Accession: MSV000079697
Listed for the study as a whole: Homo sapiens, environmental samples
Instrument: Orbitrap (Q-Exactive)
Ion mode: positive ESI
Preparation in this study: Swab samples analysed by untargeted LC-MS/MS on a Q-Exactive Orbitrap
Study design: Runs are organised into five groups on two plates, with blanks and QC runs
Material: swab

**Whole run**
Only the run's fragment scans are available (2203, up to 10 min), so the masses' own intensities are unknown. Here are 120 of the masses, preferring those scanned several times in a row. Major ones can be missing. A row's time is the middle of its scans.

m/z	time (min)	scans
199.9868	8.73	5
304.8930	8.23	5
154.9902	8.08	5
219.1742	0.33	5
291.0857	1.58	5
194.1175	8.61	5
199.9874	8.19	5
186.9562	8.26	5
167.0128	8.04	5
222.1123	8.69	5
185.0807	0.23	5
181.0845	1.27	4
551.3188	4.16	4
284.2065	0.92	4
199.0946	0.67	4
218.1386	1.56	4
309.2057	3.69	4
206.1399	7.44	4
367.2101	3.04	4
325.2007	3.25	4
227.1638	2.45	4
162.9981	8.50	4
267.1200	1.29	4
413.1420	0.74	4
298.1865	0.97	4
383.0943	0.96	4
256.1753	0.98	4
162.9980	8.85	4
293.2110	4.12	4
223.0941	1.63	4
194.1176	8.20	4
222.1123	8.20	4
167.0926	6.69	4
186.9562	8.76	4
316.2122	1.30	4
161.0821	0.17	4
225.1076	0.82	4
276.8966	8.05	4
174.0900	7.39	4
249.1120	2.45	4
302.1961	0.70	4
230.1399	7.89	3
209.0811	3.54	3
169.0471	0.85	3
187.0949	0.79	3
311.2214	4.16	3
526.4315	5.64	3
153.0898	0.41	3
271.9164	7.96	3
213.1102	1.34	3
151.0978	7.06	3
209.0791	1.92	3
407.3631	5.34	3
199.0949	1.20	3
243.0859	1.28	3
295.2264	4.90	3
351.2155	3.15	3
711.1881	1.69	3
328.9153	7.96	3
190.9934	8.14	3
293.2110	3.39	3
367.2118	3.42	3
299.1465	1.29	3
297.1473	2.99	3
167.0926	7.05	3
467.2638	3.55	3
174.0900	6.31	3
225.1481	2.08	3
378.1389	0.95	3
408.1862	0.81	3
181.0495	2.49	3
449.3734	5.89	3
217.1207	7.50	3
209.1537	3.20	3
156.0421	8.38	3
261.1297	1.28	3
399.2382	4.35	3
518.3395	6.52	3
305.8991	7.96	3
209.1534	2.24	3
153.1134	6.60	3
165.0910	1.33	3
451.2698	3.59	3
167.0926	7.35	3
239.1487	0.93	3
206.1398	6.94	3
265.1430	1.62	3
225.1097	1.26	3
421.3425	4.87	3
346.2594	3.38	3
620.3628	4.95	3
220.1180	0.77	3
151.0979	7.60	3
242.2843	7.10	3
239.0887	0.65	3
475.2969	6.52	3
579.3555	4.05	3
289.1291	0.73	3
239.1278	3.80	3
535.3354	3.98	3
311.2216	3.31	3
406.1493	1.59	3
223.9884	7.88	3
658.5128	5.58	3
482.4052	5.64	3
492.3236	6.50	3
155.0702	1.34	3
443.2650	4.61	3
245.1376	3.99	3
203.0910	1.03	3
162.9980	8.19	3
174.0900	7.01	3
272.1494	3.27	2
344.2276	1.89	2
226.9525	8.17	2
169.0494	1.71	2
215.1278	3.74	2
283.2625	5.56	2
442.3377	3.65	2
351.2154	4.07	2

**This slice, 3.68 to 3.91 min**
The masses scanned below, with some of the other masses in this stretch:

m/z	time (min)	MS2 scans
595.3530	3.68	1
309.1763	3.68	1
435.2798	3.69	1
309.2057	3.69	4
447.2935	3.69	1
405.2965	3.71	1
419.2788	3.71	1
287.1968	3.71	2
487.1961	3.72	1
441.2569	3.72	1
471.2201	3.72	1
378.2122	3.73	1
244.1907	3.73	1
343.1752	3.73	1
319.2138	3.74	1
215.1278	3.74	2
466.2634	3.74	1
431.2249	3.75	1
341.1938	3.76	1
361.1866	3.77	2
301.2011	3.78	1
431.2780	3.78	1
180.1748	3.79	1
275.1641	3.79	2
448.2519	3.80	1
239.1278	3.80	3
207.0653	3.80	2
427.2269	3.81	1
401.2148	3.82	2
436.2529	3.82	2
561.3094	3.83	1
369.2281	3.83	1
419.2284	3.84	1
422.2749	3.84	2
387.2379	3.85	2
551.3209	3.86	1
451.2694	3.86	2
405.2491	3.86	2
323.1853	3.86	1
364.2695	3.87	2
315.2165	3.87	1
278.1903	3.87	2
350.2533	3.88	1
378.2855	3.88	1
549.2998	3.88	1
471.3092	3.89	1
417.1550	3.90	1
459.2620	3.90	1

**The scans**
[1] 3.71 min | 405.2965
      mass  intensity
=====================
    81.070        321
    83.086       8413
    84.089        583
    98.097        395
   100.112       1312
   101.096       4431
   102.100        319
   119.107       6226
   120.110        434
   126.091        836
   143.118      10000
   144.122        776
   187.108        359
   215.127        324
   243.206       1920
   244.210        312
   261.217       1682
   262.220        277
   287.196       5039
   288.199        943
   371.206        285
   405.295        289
Best ion formula, uncertain: C20H41N2O6+. This ion alone may not settle the call.
Peak assignments:
- 83.086: C6H11+
- 100.112: C6H14N+
- 101.096: C6H13O+
- 119.107: C6H15O2+
- 126.091: C7H12NO+
- 143.118: C7H15N2O+
- 243.206: C13H27N2O2+
- 261.217: C13H29N2O3+
- 287.196: C14H27N2O4+
- 405.295: C20H41N2O6+ precursor

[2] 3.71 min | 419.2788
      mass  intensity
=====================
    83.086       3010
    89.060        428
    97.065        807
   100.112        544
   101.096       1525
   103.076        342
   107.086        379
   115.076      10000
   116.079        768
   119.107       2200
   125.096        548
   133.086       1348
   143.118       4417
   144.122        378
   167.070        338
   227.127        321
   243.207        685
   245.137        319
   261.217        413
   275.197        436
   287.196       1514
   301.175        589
Best ion formula, uncertain: C25H39O5+. The call may need more than this one scan.
Candidates for C25H38O5 [M+H]+, with the chance of each:
- 18% smenopyrone, CCc1oc(C(C)C(O)C(C)C2=C(C)C(=O)C(C)C(C(C)CC)O2)c(C)c(=O)c1C
- 82% something else
Peak assignments:
- 83.086: C6H11+
- 97.065: C6H9O+
- 101.096: C6H13O+
- 115.076: C6H11O2+
- 119.107: C6H15O2+

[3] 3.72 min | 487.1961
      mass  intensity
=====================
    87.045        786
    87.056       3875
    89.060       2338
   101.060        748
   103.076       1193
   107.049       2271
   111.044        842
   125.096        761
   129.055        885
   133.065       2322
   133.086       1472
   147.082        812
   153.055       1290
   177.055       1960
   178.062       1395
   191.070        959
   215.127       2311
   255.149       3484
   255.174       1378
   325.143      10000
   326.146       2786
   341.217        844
Best ion formula, uncertain: C26H31O9+.
Peak assignments:
- 87.045: C4H7O2+
- 89.060: C4H9O2+
- 101.060: C5H9O2+
- 103.076: C5H11O2+
- 107.049: C7H7O+
- 111.044: C6H7O2+
- 129.055: C6H9O3+
- 133.065: C9H9O+
- 153.055: C8H9O3+
- 177.055: C10H9O3+
- 178.062: C10H10O3+•
- 191.070: C11H11O3+
- 215.127: C11H19O4+
- 255.174: C18H23O+
- 325.143: C20H21O4+

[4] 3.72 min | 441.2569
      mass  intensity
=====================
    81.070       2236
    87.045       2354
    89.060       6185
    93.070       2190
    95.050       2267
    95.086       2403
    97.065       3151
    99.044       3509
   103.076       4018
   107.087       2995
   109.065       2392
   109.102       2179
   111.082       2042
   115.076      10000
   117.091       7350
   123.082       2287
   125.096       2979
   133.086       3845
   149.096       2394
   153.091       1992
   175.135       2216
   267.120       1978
By mass alone: 149.096 C10H13O+, 117.091 C6H13O2+, 115.076 C6H11O2+, 109.102 C8H13+, 109.065 C7H9O+, 103.076 C5H11O2+, 99.044 C5H7O2+, 97.065 C6H9O+, 95.086 C7H11+, 95.050 C6H7O+, 93.070 C7H9+, 89.060 C4H9O2+, 87.045 C4H7O2+, 81.070 C6H9+. Commonly read as 89.060 (polyethylene glycol unit), though other structures fit. No confident formula. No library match.

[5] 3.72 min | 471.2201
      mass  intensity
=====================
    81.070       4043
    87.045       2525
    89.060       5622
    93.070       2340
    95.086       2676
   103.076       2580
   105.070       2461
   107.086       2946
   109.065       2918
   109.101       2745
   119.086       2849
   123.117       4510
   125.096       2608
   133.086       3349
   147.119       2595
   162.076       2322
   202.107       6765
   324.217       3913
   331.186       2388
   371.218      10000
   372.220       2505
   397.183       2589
By mass alone: 123.117 C9H15+, 119.086 C9H11+, 109.101 C8H13+, 109.065 C7H9O+, 107.086 C8H11+, 105.070 C8H9+, 103.076 C5H11O2+, 95.086 C7H11+, 93.070 C7H9+, 89.060 C4H9O2+, 87.045 C4H7O2+, 81.070 C6H9+. Commonly read as 89.060 (polyethylene glycol unit), though other structures fit. No confident formula. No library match.

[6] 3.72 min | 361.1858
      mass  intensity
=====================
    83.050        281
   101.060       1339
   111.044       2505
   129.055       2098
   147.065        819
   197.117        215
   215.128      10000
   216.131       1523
Likely formula C17H28O8 ([M+H]+, ion C17H29O8+). Class: Carboxylic acids and derivatives.
Candidates for C17H28O8 [M+H]+, with the chance of each:
- 46% CC(C)(COC(=O)CCCCC(=O)O)COC(=O)CCCCC(=O)O
- 10% 6-[5-(5-carboxypentanoyloxy)pentoxy]-6-oxohexanoic acid, O=C(O)CCCCC(=O)OCCCCCOC(=O)CCCCC(=O)O
- 9% 6-[3-(5-carboxypentanoyloxy)pentoxy]-6-oxohexanoic acid, CCC(CCOC(=O)CCCCC(=O)O)OC(=O)CCCCC(=O)O
- 5% 6-[2-(5-carboxypentanoyloxy)pentoxy]-6-oxohexanoic acid, CCCC(COC(=O)CCCCC(=O)O)OC(=O)CCCCC(=O)O
- 4% 6-[4-(5-carboxypentanoyloxy)pentoxy]-6-oxohexanoic acid, CC(CCCOC(=O)CCCCC(=O)O)OC(=O)CCCCC(=O)O
- 26% something else
Peak assignments:
- 101.060: C5H9O2+
- 111.044: C6H7O2+
- 129.055: C6H9O3+
- 147.065: C6H11O4+
- 215.128: C11H19O4+

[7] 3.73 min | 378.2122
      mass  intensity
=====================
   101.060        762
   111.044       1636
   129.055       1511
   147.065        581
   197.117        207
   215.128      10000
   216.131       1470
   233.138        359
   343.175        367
Appears at about the same time as scan 6, and together they fit one molecule, C17H28O8, as [M+H]+ there and [M+NH4]+ here. The ion is then C17H32NO8+.
Candidates for C17H28O8 [M+NH4]+, with the chance of each:
- 48% CC(C)(COC(=O)CCCCC(=O)O)COC(=O)CCCCC(=O)O
- 11% 6-[5-(5-carboxypentanoyloxy)pentoxy]-6-oxohexanoic acid, O=C(O)CCCCC(=O)OCCCCCOC(=O)CCCCC(=O)O
- 6% 6-[3-(5-carboxypentanoyloxy)pentoxy]-6-oxohexanoic acid, CCC(CCOC(=O)CCCCC(=O)O)OC(=O)CCCCC(=O)O
- 5% 6-[4-(5-carboxypentanoyloxy)pentoxy]-6-oxohexanoic acid, CC(CCCOC(=O)CCCCC(=O)O)OC(=O)CCCCC(=O)O
- 4% 6-[2-(5-carboxypentanoyloxy)pentoxy]-6-oxohexanoic acid, CCCC(COC(=O)CCCCC(=O)O)OC(=O)CCCCC(=O)O
- 26% something else
Peak assignments:
- 101.060: C5H9O2+
- 111.044: C6H7O2+
- 129.055: C6H9O3+
- 147.065: C6H11O4+
- 215.128: C11H19O4+

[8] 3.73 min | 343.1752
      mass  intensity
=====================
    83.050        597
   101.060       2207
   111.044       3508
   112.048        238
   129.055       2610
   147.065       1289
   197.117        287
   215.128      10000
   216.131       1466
Elutes with scan 6, and together they fit one molecule, C17H28O8, as [M+H]+ there and [M+H-H2O]+ here. That would make the ion C17H27O7+.
Peak assignments:
- 83.050: C5H7O+
- 101.060: C5H9O2+
- 111.044: C6H7O2+
- 129.055: C6H9O3+
- 147.065: C6H11O4+
- 215.128: C11H19O4+

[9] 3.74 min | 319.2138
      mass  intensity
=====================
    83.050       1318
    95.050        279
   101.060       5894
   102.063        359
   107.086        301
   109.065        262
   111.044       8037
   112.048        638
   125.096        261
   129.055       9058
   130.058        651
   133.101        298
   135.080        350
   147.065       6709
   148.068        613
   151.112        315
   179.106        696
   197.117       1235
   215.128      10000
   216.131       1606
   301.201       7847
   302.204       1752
By mass alone: 111.044 C6H7O2+, 101.060 C5H9O2+, 83.050 C5H7O+. No confident formula. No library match.

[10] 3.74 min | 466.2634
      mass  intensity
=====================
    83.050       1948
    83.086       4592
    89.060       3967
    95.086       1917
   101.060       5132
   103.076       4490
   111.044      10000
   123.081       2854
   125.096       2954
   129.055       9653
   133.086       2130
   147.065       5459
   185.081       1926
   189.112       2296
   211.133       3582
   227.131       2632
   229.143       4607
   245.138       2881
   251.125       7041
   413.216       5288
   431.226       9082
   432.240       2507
Best ion formula, uncertain: C21H40NO10+. The call may need more than this one scan.
Peak assignments:
- 83.050: C5H7O+
- 83.086: C6H11+
- 89.060: C4H9O2+
- 95.086: C7H11+
- 101.060: C5H9O2+
- 103.076: C5H11O2+
- 111.044: C6H7O2+
- 123.081: C8H11O+
- 129.055: C6H9O3+
- 147.065: C6H11O4+
- 185.081: C9H13O4+
- 189.112: C9H17O4+
- 211.133: C12H19O3+
- 227.131: C15H17NO+•
- 229.143: C12H21O4+
- 245.138: C12H21O5+
- 413.216: C21H33O8+

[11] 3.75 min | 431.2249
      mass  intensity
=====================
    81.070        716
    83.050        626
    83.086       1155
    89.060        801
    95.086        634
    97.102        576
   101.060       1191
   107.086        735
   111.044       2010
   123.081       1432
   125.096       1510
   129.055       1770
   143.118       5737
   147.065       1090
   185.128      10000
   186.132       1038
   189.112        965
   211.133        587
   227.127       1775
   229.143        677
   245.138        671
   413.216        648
By mass alone: 143.118 C7H15N2O+, 129.055 C6H9O3+, 123.081 C8H11O+, 111.044 C6H7O2+, 107.086 C8H11+, 101.060 C5H9O2+, 97.102 C7H13+, 95.086 C7H11+, 89.060 C4H9O2+, 83.086 C6H11+, 83.050 C5H7O+, 81.070 C6H9+. Ranked ion formulas (unconfirmed): C17H31N6O7+, score 0.16. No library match.

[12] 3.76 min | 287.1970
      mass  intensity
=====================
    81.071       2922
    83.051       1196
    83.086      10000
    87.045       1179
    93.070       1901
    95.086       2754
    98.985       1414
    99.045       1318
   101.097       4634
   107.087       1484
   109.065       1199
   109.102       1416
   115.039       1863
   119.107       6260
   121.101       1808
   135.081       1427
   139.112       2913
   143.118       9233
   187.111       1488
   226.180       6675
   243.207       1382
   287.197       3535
Best ion formula, uncertain: C14H27N2O4+. This scan alone may not settle the call.
Peak assignments:
- 81.071: C6H9+
- 83.086: C6H11+
- 87.045: C4H7O2+
- 93.070: C7H9+
- 95.086: C7H11+
- 99.045: C5H7O2+
- 101.097: C6H13O+
- 109.065: C7H9O+
- 109.102: C8H13+
- 115.039: C5H7O3+
- 119.107: C6H15O2+
- 121.101: C9H13+
- 135.081: C9H11O+
- 139.112: C9H15O+
- 143.118: C7H15N2O+
- 187.111: C13H15O+
- 226.180: C13H24NO2+
- 243.207: C13H27N2O2+
- 287.197: C14H27N2O4+ precursor

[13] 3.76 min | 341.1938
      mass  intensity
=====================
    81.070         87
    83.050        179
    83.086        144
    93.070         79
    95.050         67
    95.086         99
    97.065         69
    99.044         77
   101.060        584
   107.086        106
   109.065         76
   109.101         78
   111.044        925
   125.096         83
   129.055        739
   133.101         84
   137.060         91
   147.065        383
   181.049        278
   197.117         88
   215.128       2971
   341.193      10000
Likely formula C16H30O6 ([M+Na]+, ion C16H30NaO6+). This ion alone may not settle the call.
Peak assignments:
- 83.050: C5H7O+
- 83.086: C6H11+
- 101.060: C5H9O2+
- 111.044: C6H7O2+
- 129.055: C6H9O3+
- 147.065: C6H11O4+
- 215.128: C11H19O4+
- 341.193: C16H30NaO6+ precursor

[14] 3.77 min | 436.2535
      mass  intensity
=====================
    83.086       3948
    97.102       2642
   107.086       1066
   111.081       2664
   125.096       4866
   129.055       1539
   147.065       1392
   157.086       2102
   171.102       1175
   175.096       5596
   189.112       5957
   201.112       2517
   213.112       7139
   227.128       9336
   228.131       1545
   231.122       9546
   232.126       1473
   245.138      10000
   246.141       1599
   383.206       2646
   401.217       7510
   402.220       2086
Best ion formula, uncertain: C20H38NO9+.
Peak assignments:
- 83.086: C6H11+
- 97.102: C7H13+
- 107.086: C8H11+
- 111.081: C7H11O+
- 129.055: C6H9O3+
- 147.065: C6H11O4+
- 157.086: C8H13O3+
- 171.102: C9H15O3+
- 175.096: C8H15O4+
- 189.112: C9H17O4+
- 201.112: C10H17O4+
- 213.112: C11H17O4+
- 227.128: C12H19O4+
- 231.122: C11H19O5+
- 245.138: C12H21O5+
- 383.206: C20H31O7+
- 401.217: C20H33O8+

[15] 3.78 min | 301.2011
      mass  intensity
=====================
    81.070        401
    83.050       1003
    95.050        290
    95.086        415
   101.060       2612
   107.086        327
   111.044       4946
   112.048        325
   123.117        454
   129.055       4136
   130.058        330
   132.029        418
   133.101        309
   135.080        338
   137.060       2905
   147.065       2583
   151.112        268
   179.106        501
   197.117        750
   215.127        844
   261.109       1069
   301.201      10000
Elutes with scan 13, and the two masses fit one molecule, C16H30O6, as [M+Na]+ there and [M+H-H2O]+ here. So this ion is probably C16H29O5+.
Peak assignments:
- 81.070: C6H9+
- 83.050: C5H7O+
- 95.050: C6H7O+
- 95.086: C7H11+
- 101.060: C5H9O2+
- 107.086: C8H11+
- 111.044: C6H7O2+
- 123.117: C9H15+
- 129.055: C6H9O3+
- 135.080: C9H11O+
- 137.060: C8H9O2+
- 147.065: C6H11O4+
- 151.112: C10H15O+
- 197.117: C11H17O3+
- 215.127: C11H19O4+
- 301.201: C16H29O5+ precursor

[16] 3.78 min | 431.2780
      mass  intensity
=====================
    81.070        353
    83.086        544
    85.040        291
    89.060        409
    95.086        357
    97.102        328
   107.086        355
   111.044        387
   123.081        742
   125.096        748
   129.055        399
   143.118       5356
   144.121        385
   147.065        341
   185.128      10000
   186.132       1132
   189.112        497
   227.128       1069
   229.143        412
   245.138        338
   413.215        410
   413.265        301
By mass alone: 143.118 C7H15N2O+, 123.081 C8H11O+, 83.086 C6H11+. No confident formula. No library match.

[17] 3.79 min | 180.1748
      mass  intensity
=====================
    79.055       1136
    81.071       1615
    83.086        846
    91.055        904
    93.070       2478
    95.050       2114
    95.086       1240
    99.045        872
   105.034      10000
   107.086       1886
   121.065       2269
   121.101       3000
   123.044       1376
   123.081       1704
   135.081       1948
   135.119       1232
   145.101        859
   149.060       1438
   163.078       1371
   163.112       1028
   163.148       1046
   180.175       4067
Ion formula C12H22N+; adduct and structure open. Possibly formed in the source. Some main peaks are unassigned, so the spectrum may be mixed.

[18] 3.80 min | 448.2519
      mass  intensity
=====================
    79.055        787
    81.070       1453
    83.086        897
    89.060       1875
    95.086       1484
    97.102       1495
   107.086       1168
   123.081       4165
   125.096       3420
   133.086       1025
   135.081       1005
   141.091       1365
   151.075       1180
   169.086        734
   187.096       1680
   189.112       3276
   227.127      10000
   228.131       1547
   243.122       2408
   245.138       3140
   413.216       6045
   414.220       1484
Best ion formula, uncertain: C21H38NO9+.
Peak assignments:
- 79.055: C6H7+
- 81.070: C6H9+
- 83.086: C6H11+
- 89.060: C4H9O2+
- 95.086: C7H11+
- 97.102: C7H13+
- 107.086: C8H11+
- 123.081: C8H11O+
- 135.081: C9H11O+
- 141.091: C8H13O2+
- 151.075: C9H11O2+
- 169.086: C9H13O3+
- 187.096: C9H15O4+
- 189.112: C9H17O4+
- 227.127: C12H19O4+
- 243.122: C12H19O5+
- 245.138: C12H21O5+
- 413.216: C21H33O8+

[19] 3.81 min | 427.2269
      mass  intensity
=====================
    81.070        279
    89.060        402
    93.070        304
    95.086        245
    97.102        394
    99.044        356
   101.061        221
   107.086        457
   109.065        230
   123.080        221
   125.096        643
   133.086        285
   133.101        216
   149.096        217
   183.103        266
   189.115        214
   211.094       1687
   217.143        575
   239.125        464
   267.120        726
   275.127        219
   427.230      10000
By mass alone: 149.096 C10H13O+, 123.080 C8H11O+, 109.065 C7H9O+, 107.086 C8H11+, 99.044 C5H7O2+, 97.102 C7H13+, 95.086 C7H11+, 93.070 C7H9+, 89.060 C4H9O2+, 81.070 C6H9+. Commonly read as 89.060 (polyethylene glycol unit), though other structures fit. No confident formula. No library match.

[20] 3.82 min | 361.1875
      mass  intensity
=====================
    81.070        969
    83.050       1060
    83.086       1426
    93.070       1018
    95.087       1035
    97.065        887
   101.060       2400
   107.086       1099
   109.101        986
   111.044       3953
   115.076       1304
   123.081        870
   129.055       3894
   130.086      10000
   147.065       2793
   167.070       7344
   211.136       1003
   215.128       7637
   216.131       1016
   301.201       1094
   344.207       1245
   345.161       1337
By mass alone: 130.086 C6H12NO2+, 129.055 C6H9O3+, 123.081 C8H11O+, 115.076 C6H11O2+, 111.044 C6H7O2+, 109.101 C8H13+, 107.086 C8H11+, 101.060 C5H9O2+, 97.065 C6H9O+, 93.070 C7H9+, 83.086 C6H11+, 83.050 C5H7O+, 81.070 C6H9+. Ranked ion formulas (unconfirmed): C18H25N4O4+, score 0.10. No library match.

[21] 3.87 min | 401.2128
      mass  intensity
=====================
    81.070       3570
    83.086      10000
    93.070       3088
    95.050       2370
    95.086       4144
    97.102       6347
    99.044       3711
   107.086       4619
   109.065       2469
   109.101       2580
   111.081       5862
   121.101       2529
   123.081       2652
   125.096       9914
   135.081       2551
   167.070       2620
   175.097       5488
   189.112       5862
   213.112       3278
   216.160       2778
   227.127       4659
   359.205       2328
By mass alone: 135.081 C9H11O+, 123.081 C8H11O+, 121.101 C9H13+, 111.081 C7H11O+, 109.101 C8H13+, 109.065 C7H9O+, 107.086 C8H11+, 99.044 C5H7O2+, 97.102 C7H13+, 95.086 C7H11+, 95.050 C6H7O+, 93.070 C7H9+, 83.086 C6H11+, 81.070 C6H9+. No confident formula. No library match.

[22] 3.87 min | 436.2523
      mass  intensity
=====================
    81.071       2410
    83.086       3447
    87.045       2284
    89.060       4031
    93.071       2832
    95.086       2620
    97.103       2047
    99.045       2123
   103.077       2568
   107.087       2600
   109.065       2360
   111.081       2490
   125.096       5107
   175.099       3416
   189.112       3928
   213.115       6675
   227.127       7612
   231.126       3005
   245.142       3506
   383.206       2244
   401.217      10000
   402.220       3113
Best ion formula, uncertain: C20H38NO9+.
Peak assignments:
- 83.086: C6H11+
- 87.045: C4H7O2+
- 89.060: C4H9O2+
- 95.086: C7H11+
- 99.045: C5H7O2+
- 109.065: C7H9O+
- 111.081: C7H11O+
- 175.099: C11H13NO+•
- 189.112: C9H17O4+
- 213.115: C14H15NO+•
- 227.127: C12H19O4+
- 231.126: C14H17NO2+•
- 383.206: C20H31O7+
- 401.217: C20H33O8+

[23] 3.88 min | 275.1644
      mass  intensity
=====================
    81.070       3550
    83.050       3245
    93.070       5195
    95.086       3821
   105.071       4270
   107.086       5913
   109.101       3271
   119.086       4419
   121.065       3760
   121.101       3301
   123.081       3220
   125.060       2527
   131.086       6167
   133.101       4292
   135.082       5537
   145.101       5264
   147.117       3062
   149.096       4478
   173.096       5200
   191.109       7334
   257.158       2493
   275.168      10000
By mass alone: 149.096 C10H13O+, 147.117 C11H15+, 145.101 C11H13+, 131.086 C10H11+, 125.060 C7H9O2+, 123.081 C8H11O+, 121.101 C9H13+, 121.065 C8H9O+, 119.086 C9H11+, 109.101 C8H13+, 107.086 C8H11+, 95.086 C7H11+, 93.070 C7H9+, 83.050 C5H7O+, 81.070 C6H9+. No confident formula. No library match.

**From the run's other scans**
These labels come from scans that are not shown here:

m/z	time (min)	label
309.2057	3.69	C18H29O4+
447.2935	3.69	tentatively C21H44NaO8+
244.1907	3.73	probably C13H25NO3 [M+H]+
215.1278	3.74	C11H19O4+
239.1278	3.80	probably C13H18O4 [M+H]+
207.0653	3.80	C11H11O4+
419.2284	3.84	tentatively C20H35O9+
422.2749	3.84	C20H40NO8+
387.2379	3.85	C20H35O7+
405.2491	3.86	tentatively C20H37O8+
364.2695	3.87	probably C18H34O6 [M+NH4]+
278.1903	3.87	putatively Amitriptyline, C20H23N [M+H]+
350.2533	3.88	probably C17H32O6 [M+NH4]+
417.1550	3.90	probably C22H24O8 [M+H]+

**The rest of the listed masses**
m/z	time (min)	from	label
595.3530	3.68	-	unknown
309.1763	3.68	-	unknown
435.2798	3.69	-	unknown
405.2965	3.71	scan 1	tentatively C20H41N2O6+
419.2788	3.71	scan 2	tentatively C25H39O5+
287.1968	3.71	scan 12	tentatively C14H27N2O4+
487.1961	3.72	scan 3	tentatively C26H31O9+
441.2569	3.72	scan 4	unknown
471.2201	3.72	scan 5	unknown
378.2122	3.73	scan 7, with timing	probably [M+NH4]+ of the molecule that gives 361.1866 (C17H28O8)
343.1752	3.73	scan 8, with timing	probably [M+H-H2O]+ of the molecule that gives 361.1866 (C17H28O8)
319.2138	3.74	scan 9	unknown
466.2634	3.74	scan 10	tentatively C21H40NO10+
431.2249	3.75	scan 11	unknown
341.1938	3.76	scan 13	probably C16H30O6 [M+Na]+
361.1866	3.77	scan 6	probably C17H28O8 [M+H]+
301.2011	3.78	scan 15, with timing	probably [M+H-H2O]+ of the molecule that gives 341.1938 (C16H30O6)
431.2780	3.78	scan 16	unknown
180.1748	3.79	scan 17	probably C12H22N+ (the spectrum may be mixed)
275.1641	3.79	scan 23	unknown
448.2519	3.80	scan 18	tentatively C21H38NO9+
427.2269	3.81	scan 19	unknown
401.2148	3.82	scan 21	unknown
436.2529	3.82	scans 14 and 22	tentatively C20H38NO9+
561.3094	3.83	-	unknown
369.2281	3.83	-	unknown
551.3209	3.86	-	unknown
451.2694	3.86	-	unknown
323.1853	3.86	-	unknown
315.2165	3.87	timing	probably [M+H-H2O]+ of the molecule that gives 350.2533 (C17H32O6)
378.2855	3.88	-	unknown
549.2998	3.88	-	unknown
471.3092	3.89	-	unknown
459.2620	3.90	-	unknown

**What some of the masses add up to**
- At 3.76 min, 2 masses probably come from one molecule, C16H30O6: 341.1938 [M+Na]+ and 301.2011 [M+H-H2O]+.
- At 3.77 min, 3 masses probably come from one molecule, C17H28O8: 361.1866 [M+H]+, 378.2122 [M+NH4]+ and 343.1752 [M+H-H2O]+.
- At 3.88 min, 2 masses probably come from one molecule, C17H32O6: 350.2533 [M+NH4]+ and 315.2165 [M+H-H2O]+.